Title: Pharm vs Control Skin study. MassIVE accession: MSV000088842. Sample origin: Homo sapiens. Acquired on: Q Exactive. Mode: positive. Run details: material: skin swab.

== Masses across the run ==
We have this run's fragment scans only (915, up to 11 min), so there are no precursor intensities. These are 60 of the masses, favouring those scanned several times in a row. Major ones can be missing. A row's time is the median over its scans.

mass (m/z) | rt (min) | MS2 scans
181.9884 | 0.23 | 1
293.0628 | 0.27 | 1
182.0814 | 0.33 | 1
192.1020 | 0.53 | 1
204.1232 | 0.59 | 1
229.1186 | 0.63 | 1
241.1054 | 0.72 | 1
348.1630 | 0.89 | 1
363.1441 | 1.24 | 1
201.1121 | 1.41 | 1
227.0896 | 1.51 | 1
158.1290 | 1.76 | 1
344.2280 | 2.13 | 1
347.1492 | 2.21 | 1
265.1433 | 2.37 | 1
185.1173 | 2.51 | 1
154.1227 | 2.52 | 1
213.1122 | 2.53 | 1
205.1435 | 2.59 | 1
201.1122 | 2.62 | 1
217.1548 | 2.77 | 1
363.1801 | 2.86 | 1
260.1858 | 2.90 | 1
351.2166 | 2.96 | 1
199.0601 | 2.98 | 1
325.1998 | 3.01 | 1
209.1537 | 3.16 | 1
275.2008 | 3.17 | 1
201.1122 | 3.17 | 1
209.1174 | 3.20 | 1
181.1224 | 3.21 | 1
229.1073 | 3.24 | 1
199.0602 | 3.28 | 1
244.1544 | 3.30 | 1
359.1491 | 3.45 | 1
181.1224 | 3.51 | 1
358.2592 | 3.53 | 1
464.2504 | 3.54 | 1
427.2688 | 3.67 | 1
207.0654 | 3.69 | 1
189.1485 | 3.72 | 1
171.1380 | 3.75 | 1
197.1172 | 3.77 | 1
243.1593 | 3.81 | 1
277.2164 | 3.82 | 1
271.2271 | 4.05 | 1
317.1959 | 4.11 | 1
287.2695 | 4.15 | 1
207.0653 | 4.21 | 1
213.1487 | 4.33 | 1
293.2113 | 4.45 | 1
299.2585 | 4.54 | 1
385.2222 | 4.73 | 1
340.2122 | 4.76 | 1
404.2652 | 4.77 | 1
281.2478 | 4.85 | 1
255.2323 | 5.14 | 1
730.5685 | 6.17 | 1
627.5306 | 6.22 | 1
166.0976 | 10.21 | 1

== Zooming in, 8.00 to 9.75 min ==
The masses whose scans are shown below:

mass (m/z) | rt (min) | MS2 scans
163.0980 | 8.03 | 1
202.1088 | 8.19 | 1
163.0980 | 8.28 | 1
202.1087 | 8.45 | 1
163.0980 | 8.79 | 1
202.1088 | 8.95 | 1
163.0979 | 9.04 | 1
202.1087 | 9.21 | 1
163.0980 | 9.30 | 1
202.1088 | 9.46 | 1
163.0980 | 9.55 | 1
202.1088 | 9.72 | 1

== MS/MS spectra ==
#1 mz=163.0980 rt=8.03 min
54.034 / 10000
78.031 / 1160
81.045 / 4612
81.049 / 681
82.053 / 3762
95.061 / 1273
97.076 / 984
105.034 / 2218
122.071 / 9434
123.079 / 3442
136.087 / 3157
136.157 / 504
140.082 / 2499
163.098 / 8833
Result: Ion formula C8H11N4+; adduct and structure open.
Peak formulas, by exact mass: 54.034 C3H4N+; 81.045 C4H5N2+; 95.061 C5H7N2+; 97.076 C5H9N2+; 122.071 C6H8N3+; 136.087 C7H10N3+; 163.098 C8H11N4+ (precursor)

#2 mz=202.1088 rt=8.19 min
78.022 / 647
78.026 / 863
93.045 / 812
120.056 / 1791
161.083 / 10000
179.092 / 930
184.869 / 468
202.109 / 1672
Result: Ion formula C10H12N5+; adduct and structure open.
Peak formulas, by exact mass: 93.045 C5H5N2+; 120.056 C6H6N3+; 161.083 C8H9N4+; 202.109 C10H12N5+ (precursor)

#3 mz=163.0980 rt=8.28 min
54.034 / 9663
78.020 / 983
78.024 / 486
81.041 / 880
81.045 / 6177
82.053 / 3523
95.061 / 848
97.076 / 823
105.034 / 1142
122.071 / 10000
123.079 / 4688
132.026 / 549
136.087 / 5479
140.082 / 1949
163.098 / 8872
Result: Ion formula C8H11N4+; adduct and structure open.
Peak formulas, by exact mass: 54.034 C3H4N+; 81.045 C4H5N2+; 95.061 C5H7N2+; 97.076 C5H9N2+; 122.071 C6H8N3+; 136.087 C7H10N3+; 163.098 C8H11N4+ (precursor)

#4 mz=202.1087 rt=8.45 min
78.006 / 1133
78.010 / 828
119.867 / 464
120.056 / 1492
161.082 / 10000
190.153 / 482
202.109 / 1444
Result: Ion formula C10H12N5+; adduct and structure open.
Peak formulas, by exact mass: 120.056 C6H6N3+; 161.082 C8H9N4+; 202.109 C10H12N5+ (precursor)

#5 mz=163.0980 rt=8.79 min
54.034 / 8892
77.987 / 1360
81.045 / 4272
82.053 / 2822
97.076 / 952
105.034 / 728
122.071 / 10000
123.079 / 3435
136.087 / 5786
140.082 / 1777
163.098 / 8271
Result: Ion formula C8H11N4+; adduct and structure open.
Peak formulas, by exact mass: 54.034 C3H4N+; 81.045 C4H5N2+; 97.076 C5H9N2+; 122.071 C6H8N3+; 136.087 C7H10N3+; 163.098 C8H11N4+ (precursor)

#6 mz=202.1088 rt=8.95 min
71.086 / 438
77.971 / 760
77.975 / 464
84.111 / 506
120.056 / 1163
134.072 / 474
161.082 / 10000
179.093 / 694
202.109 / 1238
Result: Ion formula C10H12N5+; adduct and structure open.
Peak formulas, by exact mass: 120.056 C6H6N3+; 134.072 C7H8N3+; 161.082 C8H9N4+; 202.109 C10H12N5+ (precursor)

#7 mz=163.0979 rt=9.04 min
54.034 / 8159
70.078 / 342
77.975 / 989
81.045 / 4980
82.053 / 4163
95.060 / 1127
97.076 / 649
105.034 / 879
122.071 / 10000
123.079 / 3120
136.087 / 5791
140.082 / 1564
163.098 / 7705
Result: Ion formula C8H11N4+; adduct and structure open.
Peak formulas, by exact mass: 54.034 C3H4N+; 81.045 C4H5N2+; 95.060 C5H7N2+; 97.076 C5H9N2+; 122.071 C6H8N3+; 136.087 C7H10N3+; 163.098 C8H11N4+ (precursor)

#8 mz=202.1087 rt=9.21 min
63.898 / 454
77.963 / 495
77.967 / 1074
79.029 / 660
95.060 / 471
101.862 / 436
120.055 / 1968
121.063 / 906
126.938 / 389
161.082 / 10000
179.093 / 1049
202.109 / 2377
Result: Ion formula C10H12N5+; adduct and structure open.
Peak formulas, by exact mass: 79.029 C4H3N2+; 95.060 C5H7N2+; 120.055 C6H6N3+; 161.082 C8H9N4+; 202.109 C10H12N5+ (precursor)

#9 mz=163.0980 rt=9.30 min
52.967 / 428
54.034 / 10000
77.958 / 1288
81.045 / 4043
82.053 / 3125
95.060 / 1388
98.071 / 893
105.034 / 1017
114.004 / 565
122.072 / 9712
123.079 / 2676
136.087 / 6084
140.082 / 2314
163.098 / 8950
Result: Ion formula C8H11N4+; adduct and structure open.
Peak formulas, by exact mass: 54.034 C3H4N+; 81.045 C4H5N2+; 95.060 C5H7N2+; 98.071 C4H8N3+; 122.072 C6H8N3+; 136.087 C7H10N3+; 163.098 C8H11N4+ (precursor)

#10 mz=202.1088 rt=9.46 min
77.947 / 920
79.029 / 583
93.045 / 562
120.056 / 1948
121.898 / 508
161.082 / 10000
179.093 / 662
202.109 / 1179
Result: Ion formula C10H12N5+; adduct and structure open.
Peak formulas, by exact mass: 79.029 C4H3N2+; 93.045 C5H5N2+; 120.056 C6H6N3+; 161.082 C8H9N4+; 202.109 C10H12N5+ (precursor)

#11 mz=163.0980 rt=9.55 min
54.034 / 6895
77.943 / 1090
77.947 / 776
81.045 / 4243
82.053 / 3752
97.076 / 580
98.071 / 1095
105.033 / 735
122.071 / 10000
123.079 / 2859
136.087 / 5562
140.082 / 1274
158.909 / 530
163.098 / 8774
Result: Ion formula C8H11N4+; adduct and structure open.
Peak formulas, by exact mass: 54.034 C3H4N+; 81.045 C4H5N2+; 97.076 C5H9N2+; 98.071 C4H8N3+; 122.071 C6H8N3+; 136.087 C7H10N3+; 163.098 C8H11N4+ (precursor)

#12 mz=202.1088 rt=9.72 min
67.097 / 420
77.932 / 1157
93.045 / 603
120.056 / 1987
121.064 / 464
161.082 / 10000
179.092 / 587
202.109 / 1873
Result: Ion formula C10H12N5+; adduct and structure open.
Peak formulas, by exact mass: 93.045 C5H5N2+; 120.056 C6H6N3+; 161.082 C8H9N4+; 202.109 C10H12N5+ (precursor)

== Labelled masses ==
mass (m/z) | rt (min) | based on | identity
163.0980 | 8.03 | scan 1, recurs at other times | C8H11N4+ (perhaps background, or a peak's tail)
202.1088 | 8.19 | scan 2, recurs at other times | C10H12N5+ (perhaps background, or a peak's tail)
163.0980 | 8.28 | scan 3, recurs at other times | C8H11N4+ (perhaps background, or a peak's tail)
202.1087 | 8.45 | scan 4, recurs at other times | C10H12N5+ (perhaps background, or a peak's tail)
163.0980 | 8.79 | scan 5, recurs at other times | C8H11N4+ (perhaps background, or a peak's tail)
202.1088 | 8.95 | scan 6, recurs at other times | C10H12N5+ (perhaps background, or a peak's tail)
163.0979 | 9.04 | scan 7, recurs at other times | C8H11N4+ (perhaps background, or a peak's tail)
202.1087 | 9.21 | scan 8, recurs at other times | C10H12N5+ (perhaps background, or a peak's tail)
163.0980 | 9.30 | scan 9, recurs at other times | C8H11N4+ (perhaps background, or a peak's tail)
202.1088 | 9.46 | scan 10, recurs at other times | C10H12N5+ (perhaps background, or a peak's tail)
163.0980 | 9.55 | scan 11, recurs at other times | C8H11N4+ (perhaps background, or a peak's tail)
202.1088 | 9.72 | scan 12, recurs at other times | C10H12N5+ (perhaps background, or a peak's tail)